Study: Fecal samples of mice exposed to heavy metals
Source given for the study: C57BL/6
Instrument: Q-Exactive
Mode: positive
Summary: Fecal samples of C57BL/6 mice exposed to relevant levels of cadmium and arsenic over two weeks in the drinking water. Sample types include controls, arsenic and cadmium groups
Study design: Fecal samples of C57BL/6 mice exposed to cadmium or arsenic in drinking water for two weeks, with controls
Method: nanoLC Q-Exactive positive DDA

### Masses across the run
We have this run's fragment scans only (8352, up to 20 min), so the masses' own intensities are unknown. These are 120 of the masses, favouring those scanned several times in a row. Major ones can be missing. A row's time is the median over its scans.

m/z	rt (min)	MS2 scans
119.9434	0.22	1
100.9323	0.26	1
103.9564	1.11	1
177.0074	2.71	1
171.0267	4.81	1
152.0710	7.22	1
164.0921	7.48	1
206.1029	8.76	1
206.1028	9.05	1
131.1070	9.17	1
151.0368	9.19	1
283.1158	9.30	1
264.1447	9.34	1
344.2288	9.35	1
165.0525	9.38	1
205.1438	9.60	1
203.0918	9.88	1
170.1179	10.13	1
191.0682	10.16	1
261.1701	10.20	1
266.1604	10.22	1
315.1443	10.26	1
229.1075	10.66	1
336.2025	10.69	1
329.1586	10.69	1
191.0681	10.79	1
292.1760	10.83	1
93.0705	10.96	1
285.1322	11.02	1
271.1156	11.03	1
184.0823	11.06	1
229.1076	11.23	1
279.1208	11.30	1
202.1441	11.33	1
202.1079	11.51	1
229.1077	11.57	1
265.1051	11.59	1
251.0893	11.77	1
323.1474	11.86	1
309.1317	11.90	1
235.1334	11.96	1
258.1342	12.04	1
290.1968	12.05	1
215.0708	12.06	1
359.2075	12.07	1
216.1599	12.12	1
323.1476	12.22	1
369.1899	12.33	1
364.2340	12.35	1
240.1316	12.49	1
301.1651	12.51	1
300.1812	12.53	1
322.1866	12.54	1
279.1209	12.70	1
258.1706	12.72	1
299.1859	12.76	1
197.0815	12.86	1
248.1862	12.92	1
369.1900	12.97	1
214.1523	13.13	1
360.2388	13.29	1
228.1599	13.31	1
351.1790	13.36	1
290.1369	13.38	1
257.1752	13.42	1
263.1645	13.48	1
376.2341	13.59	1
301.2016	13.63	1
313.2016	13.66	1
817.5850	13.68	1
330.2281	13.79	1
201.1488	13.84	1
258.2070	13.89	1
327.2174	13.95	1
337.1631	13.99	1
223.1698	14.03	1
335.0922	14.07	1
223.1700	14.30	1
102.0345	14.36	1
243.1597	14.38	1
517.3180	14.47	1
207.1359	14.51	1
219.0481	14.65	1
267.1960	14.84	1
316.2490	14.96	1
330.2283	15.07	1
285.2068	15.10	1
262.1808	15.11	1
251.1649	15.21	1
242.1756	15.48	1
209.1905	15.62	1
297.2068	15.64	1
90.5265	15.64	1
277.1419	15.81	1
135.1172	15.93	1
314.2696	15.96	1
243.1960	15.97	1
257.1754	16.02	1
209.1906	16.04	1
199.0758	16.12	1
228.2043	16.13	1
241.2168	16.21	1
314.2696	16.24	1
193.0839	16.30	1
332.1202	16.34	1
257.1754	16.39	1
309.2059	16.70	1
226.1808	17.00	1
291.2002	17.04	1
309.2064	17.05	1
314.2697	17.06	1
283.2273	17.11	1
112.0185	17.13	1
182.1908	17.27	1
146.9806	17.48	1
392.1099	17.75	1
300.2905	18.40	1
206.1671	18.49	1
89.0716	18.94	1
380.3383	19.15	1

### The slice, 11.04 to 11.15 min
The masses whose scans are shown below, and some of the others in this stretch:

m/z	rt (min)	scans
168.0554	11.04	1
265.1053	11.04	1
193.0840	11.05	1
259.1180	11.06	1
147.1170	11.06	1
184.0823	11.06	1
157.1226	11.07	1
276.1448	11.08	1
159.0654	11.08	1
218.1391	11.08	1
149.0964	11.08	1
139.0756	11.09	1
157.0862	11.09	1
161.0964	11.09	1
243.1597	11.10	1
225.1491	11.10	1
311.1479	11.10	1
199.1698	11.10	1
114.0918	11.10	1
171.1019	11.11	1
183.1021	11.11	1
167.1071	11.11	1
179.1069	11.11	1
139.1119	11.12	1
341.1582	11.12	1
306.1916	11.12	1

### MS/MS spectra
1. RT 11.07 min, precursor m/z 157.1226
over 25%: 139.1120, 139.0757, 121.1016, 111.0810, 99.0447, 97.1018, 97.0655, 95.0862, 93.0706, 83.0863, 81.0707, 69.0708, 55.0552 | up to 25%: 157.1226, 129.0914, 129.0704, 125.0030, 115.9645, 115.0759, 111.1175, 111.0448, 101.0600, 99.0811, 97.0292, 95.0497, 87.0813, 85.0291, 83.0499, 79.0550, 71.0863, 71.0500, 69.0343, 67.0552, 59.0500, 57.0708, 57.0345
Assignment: Ion C9H17O2+, likely [M+H]+ of C9H16O2; structure open.
Fragment ions:
- 157.1226: precursor
- 139.1120: C9H15O+
- 129.0914: C7H13O2+
- 121.1016: C9H13+
- 115.0759: C6H11O2+
- 111.1175: C8H15+
- 111.0810: C7H11O+
- 101.0600: C5H9O2+
- 99.0811: C6H11O+
- 99.0447: C5H7O2+
- 97.1018: C7H13+
- 97.0655: C6H9O+
- 95.0862: C7H11+
- 95.0497: C6H7O+
- 93.0706: C7H9+
- 87.0813: C5H11O+
- 85.0291: C4H5O2+
- 83.0863: C6H11+
- 83.0499: C5H7O+
- 81.0707: C6H9+
- 79.0550: C6H7+
- 71.0863: C5H11+
- 71.0500: C4H7O+
- 69.0708: C5H9+
- 69.0343: C4H5O+
- 67.0552: C5H7+
- 59.0500: C3H7O+
- 57.0708: C4H9+
- 57.0345: C3H5O+
- 55.0552: C4H7+

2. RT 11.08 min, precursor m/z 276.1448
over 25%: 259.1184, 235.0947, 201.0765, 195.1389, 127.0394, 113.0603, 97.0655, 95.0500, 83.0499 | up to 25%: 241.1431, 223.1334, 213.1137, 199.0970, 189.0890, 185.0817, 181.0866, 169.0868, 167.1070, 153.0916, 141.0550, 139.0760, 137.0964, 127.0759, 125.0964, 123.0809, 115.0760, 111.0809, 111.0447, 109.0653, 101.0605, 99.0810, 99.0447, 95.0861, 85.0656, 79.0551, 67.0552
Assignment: Ion C12H22NO6+, likely [M+NH4]+ of C12H18O6; structure open.
Fragment ions:
- 259.1184: C12H19O6+
- 213.1137: C11H17O4+
- 201.0765: C9H13O5+
- 199.0970: C10H15O4+
- 185.0817: C9H13O4+
- 181.0866: C10H13O3+
- 169.0868: C9H13O3+
- 167.1070: C10H15O2+
- 153.0916: C9H13O2+
- 141.0550: C7H9O3+
- 139.0760: C8H11O2+
- 137.0964: C9H13O+
- 127.0759: C7H11O2+
- 127.0394: C6H7O3+
- 125.0964: C8H13O+
- 115.0760: C6H11O2+
- 113.0603: C6H9O2+
- 111.0809: C7H11O+
- 111.0447: C6H7O2+
- 109.0653: C7H9O+
- 101.0605: C5H9O2+
- 99.0810: C6H11O+
- 99.0447: C5H7O2+
- 97.0655: C6H9O+
- 95.0861: C7H11+
- 95.0500: C6H7O+
- 85.0656: C5H9O+
- 83.0499: C5H7O+
- 79.0551: C6H7+
- 67.0552: C5H7+

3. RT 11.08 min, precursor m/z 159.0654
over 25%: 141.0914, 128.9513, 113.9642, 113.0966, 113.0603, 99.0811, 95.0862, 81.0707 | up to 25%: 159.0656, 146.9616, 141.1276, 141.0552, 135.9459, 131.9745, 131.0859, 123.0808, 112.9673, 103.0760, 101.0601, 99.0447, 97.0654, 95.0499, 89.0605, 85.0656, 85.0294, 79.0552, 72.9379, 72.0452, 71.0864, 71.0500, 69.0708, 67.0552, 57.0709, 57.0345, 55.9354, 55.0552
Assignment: Ion C7H11O4+, likely [M+H]+ of C7H10O4; structure open.
Fragment ions:
- 159.0656: precursor
- 141.0552: C7H9O3+
- 113.0603: C6H9O2+
- 103.0760: C5H11O2+
- 101.0601: C5H9O2+
- 99.0447: C5H7O2+
- 97.0654: C6H9O+
- 95.0499: C6H7O+
- 89.0605: C4H9O2+
- 85.0656: C5H9O+
- 85.0294: C4H5O2+
- 81.0707: C6H9+
- 79.0552: C6H7+
- 71.0864: C5H11+
- 71.0500: C4H7O+
- 69.0708: C5H9+
- 67.0552: C5H7+
- 57.0709: C4H9+
- 57.0345: C3H5O+
- 55.0552: C4H7+

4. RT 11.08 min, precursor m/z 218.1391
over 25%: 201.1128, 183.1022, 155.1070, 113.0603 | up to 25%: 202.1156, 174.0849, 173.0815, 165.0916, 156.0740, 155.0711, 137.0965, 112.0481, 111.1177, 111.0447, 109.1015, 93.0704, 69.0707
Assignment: Ion formula C10H20NO4+; adduct and structure open.
Fragment ions:
- 201.1128: C10H17O4+
- 183.1022: C10H15O3+
- 173.0815: C8H13O4+
- 165.0916: C10H13O2+
- 155.1070: C9H15O2+
- 155.0711: C8H11O3+
- 137.0965: C9H13O+
- 113.0603: C6H9O2+
- 111.0447: C6H7O2+
- 109.1015: C8H13+

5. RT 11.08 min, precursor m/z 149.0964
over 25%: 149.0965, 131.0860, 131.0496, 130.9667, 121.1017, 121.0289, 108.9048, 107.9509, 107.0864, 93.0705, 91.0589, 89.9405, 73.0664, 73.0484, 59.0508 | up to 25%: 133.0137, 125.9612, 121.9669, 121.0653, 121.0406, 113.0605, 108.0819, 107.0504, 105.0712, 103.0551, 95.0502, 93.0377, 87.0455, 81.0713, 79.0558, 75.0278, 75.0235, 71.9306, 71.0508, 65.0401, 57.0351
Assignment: Ion formula C10H13O+; adduct and structure open. This scan alone may not settle the call.

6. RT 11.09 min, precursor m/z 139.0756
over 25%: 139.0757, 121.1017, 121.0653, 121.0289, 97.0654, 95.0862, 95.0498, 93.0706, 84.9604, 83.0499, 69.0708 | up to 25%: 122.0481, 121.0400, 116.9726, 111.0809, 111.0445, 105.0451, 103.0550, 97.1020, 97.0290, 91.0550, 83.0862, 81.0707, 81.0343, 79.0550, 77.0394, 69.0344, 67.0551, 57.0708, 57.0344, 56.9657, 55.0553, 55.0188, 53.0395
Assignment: Ion formula C8H11O2+; adduct and structure open. May be an in-source fragment.
Fragment ions:
- 139.0757: precursor
- 121.0653: C8H9O+
- 111.0809: C7H11O+
- 111.0445: C6H7O2+
- 103.0550: C8H7+
- 97.0654: C6H9O+
- 97.0290: C5H5O2+
- 95.0862: C7H11+
- 95.0498: C6H7O+
- 93.0706: C7H9+
- 91.0550: C7H7+
- 83.0862: C6H11+
- 83.0499: C5H7O+
- 81.0707: C6H9+
- 81.0343: C5H5O+
- 79.0550: C6H7+
- 77.0394: C6H5+
- 69.0708: C5H9+
- 69.0344: C4H5O+
- 67.0551: C5H7+
- 57.0708: C4H9+
- 57.0344: C3H5O+
- 55.0553: C4H7+
- 55.0188: C3H3O+
- 53.0395: C4H5+

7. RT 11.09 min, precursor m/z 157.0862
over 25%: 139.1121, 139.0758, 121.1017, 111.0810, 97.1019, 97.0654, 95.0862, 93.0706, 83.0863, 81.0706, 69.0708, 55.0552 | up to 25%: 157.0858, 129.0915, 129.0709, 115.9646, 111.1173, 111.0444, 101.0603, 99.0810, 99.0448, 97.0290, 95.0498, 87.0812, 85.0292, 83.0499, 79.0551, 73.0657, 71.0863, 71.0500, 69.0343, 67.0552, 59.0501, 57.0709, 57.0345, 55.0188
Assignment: Ion formula C8H13O3+; adduct and structure open.
Fragment ions:
- 157.0858: precursor
- 139.0758: C8H11O2+
- 129.0915: C7H13O2+
- 111.0810: C7H11O+
- 111.0444: C6H7O2+
- 101.0603: C5H9O2+
- 99.0810: C6H11O+
- 99.0448: C5H7O2+
- 97.0654: C6H9O+
- 97.0290: C5H5O2+
- 95.0862: C7H11+
- 95.0498: C6H7O+
- 93.0706: C7H9+
- 87.0812: C5H11O+
- 85.0292: C4H5O2+
- 83.0863: C6H11+
- 83.0499: C5H7O+
- 81.0706: C6H9+
- 79.0551: C6H7+
- 73.0657: C4H9O+
- 71.0863: C5H11+
- 71.0500: C4H7O+
- 69.0708: C5H9+
- 69.0343: C4H5O+
- 67.0552: C5H7+
- 59.0501: C3H7O+
- 57.0709: C4H9+
- 57.0345: C3H5O+
- 55.0552: C4H7+
- 55.0188: C3H3O+

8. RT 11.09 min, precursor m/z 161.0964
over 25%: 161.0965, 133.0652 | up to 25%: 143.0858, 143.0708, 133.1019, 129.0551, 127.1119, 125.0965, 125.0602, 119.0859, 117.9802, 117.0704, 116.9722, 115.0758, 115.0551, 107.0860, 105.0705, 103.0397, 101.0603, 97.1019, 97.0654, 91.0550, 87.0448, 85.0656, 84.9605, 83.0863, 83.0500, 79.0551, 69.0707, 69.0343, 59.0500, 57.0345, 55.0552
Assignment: Ion formula C11H13O+; adduct and structure open.
Fragment ions:
- 161.0965: precursor
- 143.0858: C11H11+
- 133.1019: C10H13+
- 133.0652: C9H9O+
- 119.0859: C9H11+
- 117.0704: C9H9+
- 115.0551: C9H7+
- 107.0860: C8H11+
- 105.0705: C8H9+
- 97.0654: C6H9O+
- 91.0550: C7H7+
- 85.0656: C5H9O+
- 83.0500: C5H7O+
- 79.0551: C6H7+
- 69.0707: C5H9+
- 59.0500: C3H7O+
- 55.0552: C4H7+

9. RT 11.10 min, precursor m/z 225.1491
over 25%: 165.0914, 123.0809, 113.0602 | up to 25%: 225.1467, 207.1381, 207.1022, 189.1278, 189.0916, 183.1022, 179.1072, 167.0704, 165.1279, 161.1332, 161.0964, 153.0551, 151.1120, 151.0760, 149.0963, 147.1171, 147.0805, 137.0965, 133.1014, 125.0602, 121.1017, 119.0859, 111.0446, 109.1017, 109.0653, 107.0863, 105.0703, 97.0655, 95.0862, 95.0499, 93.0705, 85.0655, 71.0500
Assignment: Ion C13H21O3+, likely [M+H]+ of C13H20O3; structure open.
Fragment ions:
- 189.1278: C13H17O+
- 183.1022: C10H15O3+
- 179.1072: C11H15O2+
- 167.0704: C9H11O3+
- 165.1279: C11H17O+
- 165.0914: C10H13O2+
- 161.1332: C12H17+
- 161.0964: C11H13O+
- 153.0551: C8H9O3+
- 151.1120: C10H15O+
- 151.0760: C9H11O2+
- 149.0963: C10H13O+
- 147.1171: C11H15+
- 147.0805: C10H11O+
- 137.0965: C9H13O+
- 133.1014: C10H13+
- 125.0602: C7H9O2+
- 121.1017: C9H13+
- 119.0859: C9H11+
- 113.0602: C6H9O2+
- 111.0446: C6H7O2+
- 109.1017: C8H13+
- 109.0653: C7H9O+
- 107.0863: C8H11+
- 105.0703: C8H9+
- 97.0655: C6H9O+
- 95.0862: C7H11+
- 95.0499: C6H7O+
- 93.0705: C7H9+
- 85.0655: C5H9O+
- 71.0500: C4H7O+

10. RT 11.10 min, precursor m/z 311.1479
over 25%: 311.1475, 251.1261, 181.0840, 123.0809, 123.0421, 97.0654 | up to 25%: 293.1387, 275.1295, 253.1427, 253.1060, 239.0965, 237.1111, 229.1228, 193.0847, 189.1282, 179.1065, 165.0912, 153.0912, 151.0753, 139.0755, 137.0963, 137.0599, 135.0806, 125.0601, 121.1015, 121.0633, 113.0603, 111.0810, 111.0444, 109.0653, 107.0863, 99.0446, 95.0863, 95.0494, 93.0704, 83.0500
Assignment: Ion formula probably C14H24NaO6+. Another ion of the same compound would help confirm this.
Fragment ions:
- 311.1475: precursor
- 293.1387: C14H22NaO5+
- 253.1427: C12H22NaO4+
- 253.1060: C11H18NaO5+
- 251.1261: C12H20NaO4+
- 237.1111: C11H18NaO4+
- 193.0847: C9H14NaO3+
- 189.1282: C13H17O+
- 181.0840: C8H14NaO3+
- 165.0912: C10H13O2+
- 153.0912: C9H13O2+
- 151.0753: C9H11O2+
- 139.0755: C8H11O2+
- 137.0963: C9H13O+
- 137.0599: C8H9O2+
- 135.0806: C9H11O+
- 125.0601: C7H9O2+
- 123.0421: C5H8NaO2+
- 121.1015: C9H13+
- 121.0633: C6H10NaO+
- 113.0603: C6H9O2+
- 111.0810: C7H11O+
- 111.0444: C6H7O2+
- 109.0653: C7H9O+
- 107.0863: C8H11+
- 99.0446: C5H7O2+
- 97.0654: C6H9O+
- 95.0863: C7H11+
- 95.0494: C6H7O+
- 93.0704: C7H9+
- 83.0500: C5H7O+

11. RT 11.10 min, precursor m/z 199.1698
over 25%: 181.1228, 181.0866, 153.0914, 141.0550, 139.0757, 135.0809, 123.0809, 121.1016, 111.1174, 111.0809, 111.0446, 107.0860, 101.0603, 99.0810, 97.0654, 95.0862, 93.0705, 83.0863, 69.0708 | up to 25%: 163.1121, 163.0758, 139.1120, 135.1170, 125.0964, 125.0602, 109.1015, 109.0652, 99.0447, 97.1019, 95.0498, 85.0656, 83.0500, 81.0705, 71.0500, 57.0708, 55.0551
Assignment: [M+H]+ of C12H22O2; best candidate, uncertain: 5-Dodecanolide, CCCCCCCC1CCCC(=O)O1. Likely class: Lactones.
Ranked candidates for C12H22O2 [M+H]+:
- 5-Dodecanolide, CCCCCCCC1CCCC(=O)O1 0.57
- 3-hexyl-5-prop-2-enyldioxolane, C=CCC1CC(CCCCCC)OO1 0.05
- other 0.38
Fragment ions:
- 139.1120: C9H15O+
- 135.1170: C10H15+
- 125.0964: C8H13O+
- 121.1016: C9H13+
- 111.1174: C8H15+
- 111.0809: C7H11O+
- 109.1015: C8H13+
- 109.0652: C7H9O+
- 107.0860: C8H11+
- 101.0603: C5H9O2+
- 99.0810: C6H11O+
- 99.0447: C5H7O2+
- 97.1019: C7H13+
- 97.0654: C6H9O+
- 95.0862: C7H11+
- 95.0498: C6H7O+
- 93.0705: C7H9+
- 85.0656: C5H9O+
- 83.0863: C6H11+
- 83.0500: C5H7O+
- 81.0705: C6H9+
- 71.0500: C4H7O+
- 69.0708: C5H9+
- 57.0708: C4H9+
- 55.0551: C4H7+

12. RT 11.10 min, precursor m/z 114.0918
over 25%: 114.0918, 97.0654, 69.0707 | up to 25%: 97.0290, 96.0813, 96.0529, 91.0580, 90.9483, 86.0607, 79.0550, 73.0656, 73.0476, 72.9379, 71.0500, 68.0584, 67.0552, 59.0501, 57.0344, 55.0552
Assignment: Ion formula C6H12NO+; adduct and structure open.
Fragment ions:
- 114.0918: precursor
- 97.0654: C6H9O+
- 96.0813: C6H10N+
- 86.0607: C4H8NO+
- 79.0550: C6H7+
- 73.0656: C4H9O+
- 69.0707: C5H9+
- 59.0501: C3H7O+
- 57.0344: C3H5O+
- 55.0552: C4H7+

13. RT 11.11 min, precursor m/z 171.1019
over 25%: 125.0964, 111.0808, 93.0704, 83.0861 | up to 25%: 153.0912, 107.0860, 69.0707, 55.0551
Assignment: Ion formula C9H15O3+; adduct and structure open.
Fragment ions:
- 153.0912: C9H13O2+
- 125.0964: C8H13O+
- 111.0808: C7H11O+
- 107.0860: C8H11+
- 93.0704: C7H9+
- 83.0861: C6H11+
- 69.0707: C5H9+
- 55.0551: C4H7+

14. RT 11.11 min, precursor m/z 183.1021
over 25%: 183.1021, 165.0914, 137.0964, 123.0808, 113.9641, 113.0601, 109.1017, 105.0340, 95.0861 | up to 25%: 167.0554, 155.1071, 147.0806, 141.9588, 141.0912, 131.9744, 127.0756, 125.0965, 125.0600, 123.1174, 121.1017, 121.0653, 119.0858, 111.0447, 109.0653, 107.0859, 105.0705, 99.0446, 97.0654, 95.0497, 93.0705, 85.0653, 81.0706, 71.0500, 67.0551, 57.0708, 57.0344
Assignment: Ion formula C10H15O3+; adduct and structure open.
Fragment ions:
- 183.1021: precursor
- 165.0914: C10H13O2+
- 155.1071: C9H15O2+
- 147.0806: C10H11O+
- 141.0912: C8H13O2+
- 137.0964: C9H13O+
- 127.0756: C7H11O2+
- 125.0965: C8H13O+
- 125.0600: C7H9O2+
- 121.1017: C9H13+
- 121.0653: C8H9O+
- 119.0858: C9H11+
- 113.0601: C6H9O2+
- 111.0447: C6H7O2+
- 109.1017: C8H13+
- 109.0653: C7H9O+
- 107.0859: C8H11+
- 105.0705: C8H9+
- 105.0340: C7H5O+
- 99.0446: C5H7O2+
- 97.0654: C6H9O+
- 95.0861: C7H11+
- 95.0497: C6H7O+
- 93.0705: C7H9+
- 85.0653: C5H9O+
- 81.0706: C6H9+
- 71.0500: C4H7O+
- 67.0551: C5H7+
- 57.0708: C4H9+
- 57.0344: C3H5O+

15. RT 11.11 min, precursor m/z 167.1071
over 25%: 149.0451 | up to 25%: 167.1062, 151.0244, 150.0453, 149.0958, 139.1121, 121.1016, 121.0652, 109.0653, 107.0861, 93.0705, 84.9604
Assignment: Ion C10H15O2+, likely [M+H]+ of C10H14O2; structure open.

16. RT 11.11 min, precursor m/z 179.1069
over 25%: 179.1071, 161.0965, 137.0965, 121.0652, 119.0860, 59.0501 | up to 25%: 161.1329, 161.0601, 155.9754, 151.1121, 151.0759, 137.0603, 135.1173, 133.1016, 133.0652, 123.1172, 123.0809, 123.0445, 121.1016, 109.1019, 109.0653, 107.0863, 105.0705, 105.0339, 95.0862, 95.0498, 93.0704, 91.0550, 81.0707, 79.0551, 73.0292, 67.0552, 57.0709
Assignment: Ion formula C11H15O2+; adduct and structure open.
Fragment ions:
- 179.1071: precursor
- 161.0965: C11H13O+
- 151.1121: C10H15O+
- 151.0759: C9H11O2+
- 137.0965: C9H13O+
- 137.0603: C8H9O2+
- 133.1016: C10H13+
- 133.0652: C9H9O+
- 123.1172: C9H15+
- 123.0445: C7H7O2+
- 121.1016: C9H13+
- 121.0652: C8H9O+
- 119.0860: C9H11+
- 109.1019: C8H13+
- 109.0653: C7H9O+
- 107.0863: C8H11+
- 105.0705: C8H9+
- 105.0339: C7H5O+
- 95.0862: C7H11+
- 95.0498: C6H7O+
- 93.0704: C7H9+
- 91.0550: C7H7+
- 81.0707: C6H9+
- 79.0551: C6H7+
- 73.0292: C3H5O2+
- 59.0501: C3H7O+
- 57.0709: C4H9+

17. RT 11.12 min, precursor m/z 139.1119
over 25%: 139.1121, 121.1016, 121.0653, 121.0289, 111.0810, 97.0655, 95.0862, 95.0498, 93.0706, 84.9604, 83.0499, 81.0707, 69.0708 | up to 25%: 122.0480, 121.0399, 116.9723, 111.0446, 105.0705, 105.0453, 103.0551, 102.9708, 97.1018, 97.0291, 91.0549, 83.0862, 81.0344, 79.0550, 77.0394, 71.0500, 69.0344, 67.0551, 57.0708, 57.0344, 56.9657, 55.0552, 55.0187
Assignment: Ion formula C9H15O+; adduct and structure open.
Fragment ions:
- 139.1121: precursor
- 121.1016: C9H13+
- 111.0810: C7H11O+
- 105.0705: C8H9+
- 97.1018: C7H13+
- 97.0655: C6H9O+
- 95.0862: C7H11+
- 95.0498: C6H7O+
- 93.0706: C7H9+
- 91.0549: C7H7+
- 83.0862: C6H11+
- 83.0499: C5H7O+
- 81.0707: C6H9+
- 81.0344: C5H5O+
- 79.0550: C6H7+
- 77.0394: C6H5+
- 71.0500: C4H7O+
- 69.0708: C5H9+
- 69.0344: C4H5O+
- 67.0551: C5H7+
- 57.0708: C4H9+
- 57.0344: C3H5O+
- 55.0552: C4H7+
- 55.0187: C3H3O+

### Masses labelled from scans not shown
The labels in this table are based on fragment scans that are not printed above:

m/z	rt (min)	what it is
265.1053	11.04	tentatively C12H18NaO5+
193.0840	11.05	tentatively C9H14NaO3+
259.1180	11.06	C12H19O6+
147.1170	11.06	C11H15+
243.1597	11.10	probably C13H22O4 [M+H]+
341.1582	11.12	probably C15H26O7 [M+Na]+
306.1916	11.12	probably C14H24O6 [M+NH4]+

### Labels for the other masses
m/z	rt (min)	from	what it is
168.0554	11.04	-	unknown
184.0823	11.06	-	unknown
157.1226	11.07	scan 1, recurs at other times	probably C9H16O2 [M+H]+ (perhaps background, or a peak's tail)
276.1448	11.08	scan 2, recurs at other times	probably C12H18O6 [M+NH4]+ (perhaps background, or a peak's tail)
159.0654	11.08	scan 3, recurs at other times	probably C7H10O4 [M+H]+ (perhaps background, or a peak's tail)
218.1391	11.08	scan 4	C10H20NO4+
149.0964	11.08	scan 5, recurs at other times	probably C10H13O+ (perhaps background, or a peak's tail)
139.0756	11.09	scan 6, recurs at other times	C8H11O2+ (perhaps background, or a peak's tail)
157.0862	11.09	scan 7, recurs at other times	C8H13O3+ (perhaps background, or a peak's tail)
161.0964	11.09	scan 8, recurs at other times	C11H13O+ (perhaps background, or a peak's tail)
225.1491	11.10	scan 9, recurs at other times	probably C13H20O3 [M+H]+ (perhaps background, or a peak's tail)
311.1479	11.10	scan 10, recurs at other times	tentatively C14H24NaO6+ (perhaps background, or a peak's tail)
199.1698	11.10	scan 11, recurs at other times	tentatively 5-Dodecanolide, C12H22O2 [M+H]+ (perhaps background, or a peak's tail)
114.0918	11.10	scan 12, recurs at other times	C6H12NO+ (perhaps background, or a peak's tail)
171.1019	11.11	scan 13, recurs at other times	C9H15O3+ (perhaps background, or a peak's tail)
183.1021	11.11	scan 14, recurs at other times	C10H15O3+ (perhaps background, or a peak's tail)
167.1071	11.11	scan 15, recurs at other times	probably C10H14O2 [M+H]+ (perhaps background, or a peak's tail)
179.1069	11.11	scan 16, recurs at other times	C11H15O2+ (perhaps background, or a peak's tail)
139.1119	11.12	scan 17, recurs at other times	C9H15O+ (perhaps background, or a peak's tail)